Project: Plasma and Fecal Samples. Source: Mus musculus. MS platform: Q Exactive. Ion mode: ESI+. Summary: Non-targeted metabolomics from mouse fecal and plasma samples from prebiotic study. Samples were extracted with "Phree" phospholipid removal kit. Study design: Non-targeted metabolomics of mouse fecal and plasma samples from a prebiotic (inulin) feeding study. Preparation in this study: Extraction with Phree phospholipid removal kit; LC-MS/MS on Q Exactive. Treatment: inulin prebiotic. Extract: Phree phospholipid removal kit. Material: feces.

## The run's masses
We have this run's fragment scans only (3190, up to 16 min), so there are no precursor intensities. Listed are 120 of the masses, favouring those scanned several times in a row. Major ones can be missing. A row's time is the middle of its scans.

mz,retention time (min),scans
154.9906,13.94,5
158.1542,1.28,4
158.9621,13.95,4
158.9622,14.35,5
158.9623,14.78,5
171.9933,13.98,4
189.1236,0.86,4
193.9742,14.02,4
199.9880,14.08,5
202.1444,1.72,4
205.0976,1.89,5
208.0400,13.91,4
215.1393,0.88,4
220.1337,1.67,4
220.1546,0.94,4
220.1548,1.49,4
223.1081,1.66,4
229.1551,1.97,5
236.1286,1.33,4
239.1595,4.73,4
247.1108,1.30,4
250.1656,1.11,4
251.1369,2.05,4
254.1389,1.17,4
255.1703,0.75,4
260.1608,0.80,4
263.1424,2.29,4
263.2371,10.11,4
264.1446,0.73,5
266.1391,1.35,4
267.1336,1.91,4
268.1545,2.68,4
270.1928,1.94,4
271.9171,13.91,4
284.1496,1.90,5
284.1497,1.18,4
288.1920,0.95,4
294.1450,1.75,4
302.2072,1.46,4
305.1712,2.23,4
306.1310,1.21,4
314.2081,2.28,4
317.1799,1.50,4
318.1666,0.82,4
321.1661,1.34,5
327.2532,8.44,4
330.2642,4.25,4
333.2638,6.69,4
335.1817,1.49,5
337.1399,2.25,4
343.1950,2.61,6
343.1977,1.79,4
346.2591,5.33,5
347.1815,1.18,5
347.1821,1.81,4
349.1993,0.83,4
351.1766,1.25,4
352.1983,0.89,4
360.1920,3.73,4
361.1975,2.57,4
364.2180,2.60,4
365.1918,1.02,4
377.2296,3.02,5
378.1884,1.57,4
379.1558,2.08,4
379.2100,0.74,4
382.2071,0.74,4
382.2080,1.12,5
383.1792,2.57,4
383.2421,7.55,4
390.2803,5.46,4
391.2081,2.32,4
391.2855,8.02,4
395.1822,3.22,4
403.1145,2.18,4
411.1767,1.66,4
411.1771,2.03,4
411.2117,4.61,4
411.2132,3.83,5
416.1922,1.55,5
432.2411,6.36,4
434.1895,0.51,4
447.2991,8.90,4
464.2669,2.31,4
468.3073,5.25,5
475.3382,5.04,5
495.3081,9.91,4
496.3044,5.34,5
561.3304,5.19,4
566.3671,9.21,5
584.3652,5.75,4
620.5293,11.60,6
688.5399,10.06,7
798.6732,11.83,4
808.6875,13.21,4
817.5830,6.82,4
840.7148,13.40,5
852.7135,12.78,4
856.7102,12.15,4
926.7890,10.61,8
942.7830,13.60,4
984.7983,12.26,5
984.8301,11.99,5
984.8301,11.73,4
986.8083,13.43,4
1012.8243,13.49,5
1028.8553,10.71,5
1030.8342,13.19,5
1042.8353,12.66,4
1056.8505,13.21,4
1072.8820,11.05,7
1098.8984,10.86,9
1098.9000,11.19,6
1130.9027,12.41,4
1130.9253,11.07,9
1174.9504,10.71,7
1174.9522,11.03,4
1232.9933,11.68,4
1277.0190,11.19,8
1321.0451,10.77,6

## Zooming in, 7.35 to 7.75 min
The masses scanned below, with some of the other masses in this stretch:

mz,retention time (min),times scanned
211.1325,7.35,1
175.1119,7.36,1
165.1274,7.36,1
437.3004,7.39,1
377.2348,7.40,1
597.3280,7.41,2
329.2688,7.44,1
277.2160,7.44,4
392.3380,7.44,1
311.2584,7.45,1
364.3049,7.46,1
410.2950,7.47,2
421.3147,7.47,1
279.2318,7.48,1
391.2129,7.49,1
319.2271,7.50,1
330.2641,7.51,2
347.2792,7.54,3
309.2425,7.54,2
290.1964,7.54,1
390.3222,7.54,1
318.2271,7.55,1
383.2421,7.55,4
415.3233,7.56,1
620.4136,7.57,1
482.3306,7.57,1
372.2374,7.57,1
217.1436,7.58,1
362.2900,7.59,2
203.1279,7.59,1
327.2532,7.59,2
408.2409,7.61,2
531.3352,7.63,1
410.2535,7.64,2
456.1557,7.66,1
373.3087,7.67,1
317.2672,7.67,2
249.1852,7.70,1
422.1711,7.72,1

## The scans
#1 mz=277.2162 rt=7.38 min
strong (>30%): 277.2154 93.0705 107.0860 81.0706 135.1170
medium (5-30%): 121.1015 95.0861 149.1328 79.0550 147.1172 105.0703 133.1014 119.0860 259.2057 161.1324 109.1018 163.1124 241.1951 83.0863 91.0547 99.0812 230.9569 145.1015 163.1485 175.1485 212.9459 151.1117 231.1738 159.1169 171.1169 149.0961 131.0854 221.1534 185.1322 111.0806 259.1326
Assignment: Composition C18H29O2+; not identified further. May be an in-source fragment. Estimated probability 1.00.
Peaks:
79.0550 C6H7+
81.0706 C6H9+
83.0863 C6H11+
91.0547 C7H7+
93.0705 C7H9+
95.0861 C7H11+
99.0812 C6H11O+
105.0703 C8H9+
107.0860 C8H11+
109.1018 C8H13+
111.0806 C7H11O+
119.0860 C9H11+
121.1015 C9H13+
131.0854 C10H11+
133.1014 C10H13+
135.1170 C10H15+
145.1015 C11H13+
147.1172 C11H15+
149.0961 C10H13O+
149.1328 C11H17+
151.1117 C10H15O+
159.1169 C12H15+
161.1324 C12H17+
163.1124 C11H15O+
163.1485 C12H19+
175.1485 C13H19+
221.1534 C14H21O2+
231.1738 C16H23O+
241.1951 C18H25+
259.2057 C18H27O+
277.2154 C18H29O2+ (precursor)

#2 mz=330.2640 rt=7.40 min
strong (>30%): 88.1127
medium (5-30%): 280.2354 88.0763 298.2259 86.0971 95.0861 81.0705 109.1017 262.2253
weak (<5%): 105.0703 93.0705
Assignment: Composition C18H36NO4+; not identified further. Estimated probability 1.00.
Peaks:
81.0705 C6H9+
93.0705 C7H9+
95.0861 C7H11+
105.0703 C8H9+
109.1017 C8H13+

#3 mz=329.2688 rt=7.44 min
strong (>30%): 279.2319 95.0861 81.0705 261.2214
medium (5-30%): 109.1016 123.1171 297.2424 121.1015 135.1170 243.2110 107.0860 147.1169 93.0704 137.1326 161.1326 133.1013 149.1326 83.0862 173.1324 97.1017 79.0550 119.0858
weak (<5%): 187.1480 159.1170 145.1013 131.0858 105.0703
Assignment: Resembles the [M+H]+ spectrum of 8-hydroxy-8-(3-octyloxiran-2-yl)octanoic acid (CCCCCCCCC1OC1C(O)CCCCCCC(=O)O, m/z 315.2530); the precursor differs by +CH2. (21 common, 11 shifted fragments) Likely C19H36O4, observed as [M+H]+. Reads as one more CH2 (methylated form or homolog). The scaffold is a hypothesis.
Peaks:
79.0550 C6H7+
81.0705 C6H9+
83.0862 C6H11+
93.0704 C7H9+
95.0861 C7H11+
97.1017 C7H13+
105.0703 C8H9+
107.0860 C8H11+
109.1016 C8H13+
119.0858 C9H11+
121.1015 C9H13+
123.1171 C9H15+
131.0858 C10H11+
133.1013 C10H13+
135.1170 C10H15+
137.1326 C10H17+
145.1013 C11H13+
147.1169 C11H15+
149.1326 C11H17+
159.1170 C12H15+
161.1326 C12H17+
173.1324 C13H17+
243.2110 C18H27+
261.2214 C18H29O+
279.2319 C18H31O2+

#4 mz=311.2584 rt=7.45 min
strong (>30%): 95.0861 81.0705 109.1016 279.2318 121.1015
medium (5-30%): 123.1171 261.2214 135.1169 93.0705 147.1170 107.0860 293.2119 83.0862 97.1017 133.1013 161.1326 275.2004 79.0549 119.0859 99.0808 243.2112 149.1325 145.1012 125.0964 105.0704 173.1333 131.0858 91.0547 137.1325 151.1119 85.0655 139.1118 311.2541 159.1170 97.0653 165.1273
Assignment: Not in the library, but it fragments like FA 18:3 methyl ester offset by +18.0106 = +H2O. 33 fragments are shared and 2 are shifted. Ion formula C19H35O3+. Probably water added: a hydrated form, or a less dehydrated ion of the same compound; the site is not known. The link is tentative.
Peaks:
79.0549 C6H7+
81.0705 C6H9+
83.0862 C6H11+
85.0655 C5H9O+
91.0547 C7H7+
93.0705 C7H9+
95.0861 C7H11+
97.0653 C6H9O+
97.1017 C7H13+
99.0808 C6H11O+
105.0704 C8H9+
107.0860 C8H11+
109.1016 C8H13+
119.0859 C9H11+
121.1015 C9H13+
123.1171 C9H15+
125.0964 C8H13O+
131.0858 C10H11+
133.1013 C10H13+
135.1169 C10H15+
137.1325 C10H17+
139.1118 C9H15O+
145.1012 C11H13+
147.1170 C11H15+
149.1325 C11H17+
151.1119 C10H15O+
159.1170 C12H15+
161.1326 C12H17+
165.1273 C11H17O+
261.2214 C18H29O+
279.2318 C18H31O2+

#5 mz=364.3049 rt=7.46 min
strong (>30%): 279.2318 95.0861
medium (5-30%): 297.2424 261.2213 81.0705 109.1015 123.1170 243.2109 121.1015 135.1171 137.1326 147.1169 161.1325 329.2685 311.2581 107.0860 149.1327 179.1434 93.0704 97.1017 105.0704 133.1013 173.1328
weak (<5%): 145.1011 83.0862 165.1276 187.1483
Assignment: Likely formula C19H38O5 ([M+NH4]+, ion C19H42NO5+). Estimated probability 0.98. Likely class: Fatty Acyls.
Peaks:
81.0705 C6H9+
83.0862 C6H11+
93.0704 C7H9+
95.0861 C7H11+
97.1017 C7H13+
105.0704 C8H9+
107.0860 C8H11+
109.1015 C8H13+
121.1015 C9H13+
123.1170 C9H15+
133.1013 C10H13+
135.1171 C10H15+
137.1326 C10H17+
145.1011 C11H13+
147.1169 C11H15+
149.1327 C11H17+
161.1325 C12H17+
165.1276 C11H17O+
173.1328 C13H17+
179.1434 C12H19O+
187.1483 C14H19+
261.2213 C18H29O+
279.2318 C18H31O2+
297.2424 C18H33O3+
311.2581 C19H35O3+
329.2685 C19H37O4+

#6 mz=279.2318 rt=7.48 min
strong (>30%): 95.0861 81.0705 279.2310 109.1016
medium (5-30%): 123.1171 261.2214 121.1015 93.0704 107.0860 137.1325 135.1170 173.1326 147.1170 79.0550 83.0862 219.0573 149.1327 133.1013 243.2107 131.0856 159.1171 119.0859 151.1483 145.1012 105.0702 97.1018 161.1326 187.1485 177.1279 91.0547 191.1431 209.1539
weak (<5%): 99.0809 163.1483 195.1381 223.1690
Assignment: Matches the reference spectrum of FA 18:3: C18H30O2, ion [M+H]+. The chain is known only by its carbons and double bonds. Compound class: fatty acid.
Peaks:
79.0550 C6H7+
81.0705 C6H9+
83.0862 C6H11+
91.0547 C7H7+
93.0704 C7H9+
95.0861 C7H11+
97.1018 C7H13+
105.0702 C8H9+
107.0860 C8H11+
109.1016 C8H13+
119.0859 C9H11+
121.1015 C9H13+
123.1171 C9H15+
131.0856 C10H11+
133.1013 C10H13+
135.1170 C10H15+
137.1325 C10H17+
145.1012 C11H13+
147.1170 C11H15+
149.1327 C11H17+
151.1483 C11H19+
161.1326 C12H17+
163.1483 C12H19+
177.1279 C12H17O+
191.1431 C13H19O+
195.1381 C12H19O2+
209.1539 C13H21O2+
223.1690 C14H23O2+
243.2107 C18H27+
261.2214 C18H29O+
279.2310 C18H31O2+ (precursor)

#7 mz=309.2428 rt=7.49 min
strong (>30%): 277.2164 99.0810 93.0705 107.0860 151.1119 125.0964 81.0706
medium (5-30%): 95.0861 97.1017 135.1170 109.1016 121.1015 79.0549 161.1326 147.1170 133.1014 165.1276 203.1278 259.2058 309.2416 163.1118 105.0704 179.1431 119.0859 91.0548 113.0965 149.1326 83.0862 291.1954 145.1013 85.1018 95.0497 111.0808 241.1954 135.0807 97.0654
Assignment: Composition C19H33O3+; not identified further. Estimated probability 1.00. Likely class: Fatty Acyls.
Peaks:
79.0549 C6H7+
81.0706 C6H9+
83.0862 C6H11+
85.1018 C6H13+
91.0548 C7H7+
93.0705 C7H9+
95.0497 C6H7O+
95.0861 C7H11+
97.0654 C6H9O+
97.1017 C7H13+
99.0810 C6H11O+
105.0704 C8H9+
107.0860 C8H11+
109.1016 C8H13+
111.0808 C7H11O+
113.0965 C7H13O+
119.0859 C9H11+
121.1015 C9H13+
125.0964 C8H13O+
133.1014 C10H13+
135.0807 C9H11O+
135.1170 C10H15+
145.1013 C11H13+
147.1170 C11H15+
149.1326 C11H17+
151.1119 C10H15O+
161.1326 C12H17+
163.1118 C11H15O+
165.1276 C11H17O+
179.1431 C12H19O+
241.1954 C18H25+
259.2058 C18H27O+
277.2164 C18H29O2+
309.2416 C19H33O3+ (precursor)

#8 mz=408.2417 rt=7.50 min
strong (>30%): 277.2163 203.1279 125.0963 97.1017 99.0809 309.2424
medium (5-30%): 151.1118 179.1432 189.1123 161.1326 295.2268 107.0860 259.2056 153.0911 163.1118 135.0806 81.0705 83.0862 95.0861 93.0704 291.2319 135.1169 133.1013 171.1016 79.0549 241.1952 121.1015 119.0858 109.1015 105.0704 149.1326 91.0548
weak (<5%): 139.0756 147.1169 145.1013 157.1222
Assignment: Likely formula C19H34O6S ([M+NH4]+, ion C19H38NO6S+). This scan alone may not settle the call. Estimated probability 0.73.
Peaks:
79.0549 C6H7+
81.0705 C6H9+
83.0862 C6H11+
91.0548 C7H7+
93.0704 C7H9+
95.0861 C7H11+
97.1017 C7H13+
99.0809 C6H11O+
105.0704 C8H9+
107.0860 C8H11+
109.1015 C8H13+
119.0858 C9H11+
121.1015 C9H13+
125.0963 C8H13O+
133.1013 C10H13+
135.0806 C9H11O+
135.1169 C10H15+
139.0756 C8H11O2+
145.1013 C11H13+
147.1169 C11H15+
149.1326 C11H17+
151.1118 C10H15O+
153.0911 C9H13O2+
157.1222 C9H17O2+
161.1326 C12H17+
163.1118 C11H15O+
171.1016 C9H15O3+
179.1432 C12H19O+
189.1123 C9H17O4+
203.1279 C10H19O4+
241.1952 C18H25+
259.2056 C18H27O+
277.2163 C18H29O2+
295.2268 C18H31O3+
309.2424 C19H33O3+

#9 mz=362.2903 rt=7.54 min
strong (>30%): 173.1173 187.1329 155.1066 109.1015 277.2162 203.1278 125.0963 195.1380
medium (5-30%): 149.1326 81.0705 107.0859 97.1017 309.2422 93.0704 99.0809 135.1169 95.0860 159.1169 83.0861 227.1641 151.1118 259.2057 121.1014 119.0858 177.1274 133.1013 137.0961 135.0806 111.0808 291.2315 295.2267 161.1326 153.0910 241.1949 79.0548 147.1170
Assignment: Likely formula C19H36O5 ([M+NH4]+, ion C19H40NO5+). Estimated probability 0.96. Likely class: Fatty Acyls.
Peaks:
79.0548 C6H7+
81.0705 C6H9+
83.0861 C6H11+
93.0704 C7H9+
95.0860 C7H11+
97.1017 C7H13+
99.0809 C6H11O+
107.0859 C8H11+
109.1015 C8H13+
111.0808 C7H11O+
119.0858 C9H11+
121.1014 C9H13+
125.0963 C8H13O+
133.1013 C10H13+
135.0806 C9H11O+
135.1169 C10H15+
137.0961 C9H13O+
147.1170 C11H15+
149.1326 C11H17+
151.1118 C10H15O+
153.0910 C9H13O2+
155.1066 C9H15O2+
159.1169 C12H15+
161.1326 C12H17+
173.1173 C9H17O3+
177.1274 C12H17O+
187.1329 C10H19O3+
195.1380 C12H19O2+
203.1278 C10H19O4+
259.2057 C18H27O+
277.2162 C18H29O2+
291.2315 C19H31O2+
295.2267 C18H31O3+
309.2422 C19H33O3+

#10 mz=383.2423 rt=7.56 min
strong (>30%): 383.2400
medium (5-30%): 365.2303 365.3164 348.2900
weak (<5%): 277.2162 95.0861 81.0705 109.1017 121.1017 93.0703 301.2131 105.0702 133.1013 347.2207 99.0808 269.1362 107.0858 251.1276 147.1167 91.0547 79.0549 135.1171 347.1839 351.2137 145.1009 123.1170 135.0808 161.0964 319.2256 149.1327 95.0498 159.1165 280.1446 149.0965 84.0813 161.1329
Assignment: Likely formula C19H36O6 ([M+Na]+, ion C19H36NaO6+). This scan alone may not settle the call. Estimated probability 0.83.
Peaks:
79.0549 C6H7+
81.0705 C6H9+
91.0547 C7H7+
93.0703 C7H9+
95.0498 C6H7O+
95.0861 C7H11+
99.0808 C6H11O+
105.0702 C8H9+
107.0858 C8H11+
109.1017 C8H13+
121.1017 C9H13+
123.1170 C9H15+
133.1013 C10H13+
135.0808 C9H11O+
135.1171 C10H15+
145.1009 C11H13+
147.1167 C11H15+
149.0965 C10H13O+
149.1327 C11H17+
159.1165 C12H15+
161.0964 C11H13O+
161.1329 C12H17+
269.1362 C12H22NaO5+
277.2162 C18H29O2+
319.2256 C18H32NaO3+
351.2137 C18H32NaO5+
365.2303 C19H34NaO5+
383.2400 C19H36NaO6+ (precursor)

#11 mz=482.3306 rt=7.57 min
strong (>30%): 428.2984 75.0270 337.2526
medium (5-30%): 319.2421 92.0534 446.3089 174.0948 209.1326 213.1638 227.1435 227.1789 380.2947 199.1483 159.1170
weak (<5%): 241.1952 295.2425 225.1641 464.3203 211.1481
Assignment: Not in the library, but it fragments like Met-CA (CSCCC(NC(=O)CCC(C)C1CCC2C3C(O)CC4CC(O)CCC4(C)C3CC(O)C12C)C(=O)O) offset by -58.0055 = -C2H2O2. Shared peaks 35, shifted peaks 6. Ion C27H48NO4S+, neutral C27H47NO4S. The scaffold is a hypothesis.
Peaks:
75.0270 C3H7S+
92.0534 C3H10NS+
159.1170 C12H15+
174.0948 C8H16NOS+
199.1483 C15H19+
209.1326 C16H17+
211.1481 C16H19+
213.1638 C16H21+
225.1641 C17H21+
227.1435 C16H19O+
227.1789 C17H23+
241.1952 C18H25+
319.2421 C24H31+
337.2526 C24H33O+
380.2947 C26H38NO+
428.2984 C27H42NOS+
446.3089 C27H44NO2S+

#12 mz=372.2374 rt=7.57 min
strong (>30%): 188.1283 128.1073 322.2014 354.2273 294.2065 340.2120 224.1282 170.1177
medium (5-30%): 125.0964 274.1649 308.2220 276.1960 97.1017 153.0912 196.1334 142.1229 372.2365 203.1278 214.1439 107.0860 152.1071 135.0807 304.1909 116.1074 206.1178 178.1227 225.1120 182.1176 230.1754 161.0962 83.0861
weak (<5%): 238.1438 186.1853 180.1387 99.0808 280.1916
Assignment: Likely formula C19H33NO6 ([M+H]+, ion C19H34NO6+). Estimated probability 0.95.
Peaks:
83.0861 C6H11+
97.1017 C7H13+
99.0808 C6H11O+
107.0860 C8H11+
116.1074 C6H14NO+
125.0964 C8H13O+
128.1073 C7H14NO+
135.0807 C9H11O+
142.1229 C8H16NO+
152.1071 C9H14NO+
153.0912 C9H13O2+
161.0962 C11H13O+
170.1177 C9H16NO2+
178.1227 C11H16NO+
180.1387 C11H18NO+
182.1176 C10H16NO2+
186.1853 C11H24NO+
188.1283 C9H18NO3+
196.1334 C11H18NO2+
203.1278 C10H19O4+
214.1439 C11H20NO3+
224.1282 C12H18NO3+
225.1120 C12H17O4+
230.1754 C12H24NO3+
238.1438 C13H20NO3+
274.1649 C13H24NO5+
276.1960 C17H26NO2+
280.1916 C16H26NO3+
294.2065 C17H28NO3+
304.1909 C18H26NO3+
308.2220 C18H30NO3+
322.2014 C18H28NO4+
340.2120 C18H30NO5+
354.2273 C19H32NO5+
372.2365 C19H34NO6+ (precursor)

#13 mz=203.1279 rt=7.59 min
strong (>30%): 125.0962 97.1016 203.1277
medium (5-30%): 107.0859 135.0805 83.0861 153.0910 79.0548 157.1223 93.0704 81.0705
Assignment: Composition C10H19O4+; not identified further. May be an in-source fragment. Estimated probability 1.00.
Peaks:
79.0548 C6H7+
81.0705 C6H9+
83.0861 C6H11+
93.0704 C7H9+
97.1016 C7H13+
107.0859 C8H11+
125.0962 C8H13O+
135.0805 C9H11O+
153.0910 C9H13O2+
157.1223 C9H17O2+
203.1277 C10H19O4+ (precursor)

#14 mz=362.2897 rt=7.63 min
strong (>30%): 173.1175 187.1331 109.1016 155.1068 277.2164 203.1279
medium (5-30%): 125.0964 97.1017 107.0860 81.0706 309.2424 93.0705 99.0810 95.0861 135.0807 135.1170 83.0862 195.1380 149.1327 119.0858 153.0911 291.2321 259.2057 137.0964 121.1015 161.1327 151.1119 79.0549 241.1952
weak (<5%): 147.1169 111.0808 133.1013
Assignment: Likely formula C19H36O5 ([M+NH4]+, ion C19H40NO5+). Estimated probability 0.96. Likely class: Fatty Acyls.
Peaks:
79.0549 C6H7+
81.0706 C6H9+
83.0862 C6H11+
93.0705 C7H9+
95.0861 C7H11+
97.1017 C7H13+
99.0810 C6H11O+
107.0860 C8H11+
109.1016 C8H13+
111.0808 C7H11O+
119.0858 C9H11+
121.1015 C9H13+
125.0964 C8H13O+
133.1013 C10H13+
135.0807 C9H11O+
135.1170 C10H15+
137.0964 C9H13O+
147.1169 C11H15+
149.1327 C11H17+
151.1119 C10H15O+
153.0911 C9H13O2+
155.1068 C9H15O2+
161.1327 C12H17+
173.1175 C9H17O3+
187.1331 C10H19O3+
195.1380 C12H19O2+
203.1279 C10H19O4+
259.2057 C18H27O+
277.2164 C18H29O2+
291.2321 C19H31O2+
309.2424 C19H33O3+

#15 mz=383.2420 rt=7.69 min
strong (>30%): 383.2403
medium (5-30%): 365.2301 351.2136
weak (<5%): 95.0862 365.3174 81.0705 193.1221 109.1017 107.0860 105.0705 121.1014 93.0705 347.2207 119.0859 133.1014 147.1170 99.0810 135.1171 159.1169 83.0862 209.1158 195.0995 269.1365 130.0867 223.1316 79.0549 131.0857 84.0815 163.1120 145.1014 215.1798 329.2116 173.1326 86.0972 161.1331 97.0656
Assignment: Losses from the precursor: 2 H2O to 347.2207. Small ions: 173.1326 C13H17+, 161.1331 C12H17+, 159.1169 C12H15+, 147.1170 C11H15+, 145.1014 C11H13+, 135.1171 C10H15+, 133.1014 C10H13+, 131.0857 C10H11+, 130.0867 C6H12NO2+, 121.1014 C9H13+, 119.0859 C9H11+, 109.1017 C8H13+, 107.0860 C8H11+, 105.0705 C8H9+, 99.0810 C6H11O+, 97.0656 C6H9O+, 95.0862 C7H11+, 93.0705 C7H9+, 86.0972 C5H12N+, 84.0815 C5H10N+, 83.0862 C6H11+, 81.0705 C6H9+, 79.0549 C6H7+. Formula: undetermined. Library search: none.

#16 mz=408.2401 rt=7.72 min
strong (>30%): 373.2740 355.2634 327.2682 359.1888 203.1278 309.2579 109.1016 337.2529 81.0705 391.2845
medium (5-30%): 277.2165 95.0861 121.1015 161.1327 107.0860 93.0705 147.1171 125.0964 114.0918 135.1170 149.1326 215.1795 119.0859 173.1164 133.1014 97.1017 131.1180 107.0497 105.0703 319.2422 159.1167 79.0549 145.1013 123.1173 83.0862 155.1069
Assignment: Likely formula C19H34O6S ([M+NH4]+, ion C19H38NO6S+). This scan alone may not settle the call. Estimated probability 0.71.
Peaks:
79.0549 C6H7+
81.0705 C6H9+
83.0862 C6H11+
93.0705 C7H9+
95.0861 C7H11+
97.1017 C7H13+
105.0703 C8H9+
107.0497 C7H7O+
107.0860 C8H11+
109.1016 C8H13+
119.0859 C9H11+
121.1015 C9H13+
123.1173 C9H15+
125.0964 C8H13O+
133.1014 C10H13+
135.1170 C10H15+
145.1013 C11H13+
147.1171 C11H15+
149.1326 C11H17+
155.1069 C9H15O2+
159.1167 C12H15+
161.1327 C12H17+
203.1278 C10H19O4+
215.1795 C16H23+
277.2165 C18H29O2+
359.1888 C18H31O5S+

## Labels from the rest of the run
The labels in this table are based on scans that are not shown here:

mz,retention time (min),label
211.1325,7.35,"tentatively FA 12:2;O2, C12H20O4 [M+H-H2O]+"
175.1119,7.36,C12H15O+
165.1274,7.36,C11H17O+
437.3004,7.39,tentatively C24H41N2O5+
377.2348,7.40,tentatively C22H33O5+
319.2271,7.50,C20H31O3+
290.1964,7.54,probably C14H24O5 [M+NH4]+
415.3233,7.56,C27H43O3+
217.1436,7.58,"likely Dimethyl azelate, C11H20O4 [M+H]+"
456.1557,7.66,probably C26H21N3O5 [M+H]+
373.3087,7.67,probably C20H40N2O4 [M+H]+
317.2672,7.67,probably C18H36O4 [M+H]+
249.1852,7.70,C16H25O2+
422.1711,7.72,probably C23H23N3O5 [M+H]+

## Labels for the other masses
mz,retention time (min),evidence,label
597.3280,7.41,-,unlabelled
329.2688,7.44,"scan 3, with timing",probably [M+H-H2O]+ of the molecule that gives 364.3049 (C19H38O5)
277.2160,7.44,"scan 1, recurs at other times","C18H29O2+ (perhaps background, or a peak's tail)"
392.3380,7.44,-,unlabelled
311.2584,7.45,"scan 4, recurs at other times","C19H35O3+ (perhaps background, or a peak's tail)"
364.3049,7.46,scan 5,probably C19H38O5 [M+NH4]+
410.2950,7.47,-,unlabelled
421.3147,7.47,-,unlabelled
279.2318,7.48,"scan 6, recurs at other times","putatively FA 18:3, C18H30O2 [M+H]+ (perhaps background, or a peak's tail)"
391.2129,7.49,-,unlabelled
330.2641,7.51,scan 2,C18H36NO4+
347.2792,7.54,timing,probably [M+H]+ of the molecule that gives 364.3049 (C19H38O5)
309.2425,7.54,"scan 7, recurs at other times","C19H33O3+ (perhaps background, or a peak's tail)"
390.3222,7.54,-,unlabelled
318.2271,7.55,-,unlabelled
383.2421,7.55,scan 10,probably C19H36O6 [M+Na]+
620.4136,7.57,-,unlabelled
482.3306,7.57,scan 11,C27H48NO4S+
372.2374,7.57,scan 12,probably C19H33NO6 [M+H]+
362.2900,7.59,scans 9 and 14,probably C19H36O5 [M+NH4]+
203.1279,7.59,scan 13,C10H19O4+
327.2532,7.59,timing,probably [M+H-H2O]+ of the molecule that gives 362.2900 (C19H36O5)
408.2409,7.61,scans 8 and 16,probably C19H34O6S [M+NH4]+
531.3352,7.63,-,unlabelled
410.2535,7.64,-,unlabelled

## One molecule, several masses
- At 7.46 min, 3 masses probably come from one molecule, C19H38O5: 364.3049 [M+NH4]+, 347.2792 [M+H]+ and 329.2688 [M+H-H2O]+.
- At 7.59 min, 2 masses probably come from one molecule, C19H36O5: 362.2900 [M+NH4]+ and 327.2532 [M+H-H2O]+.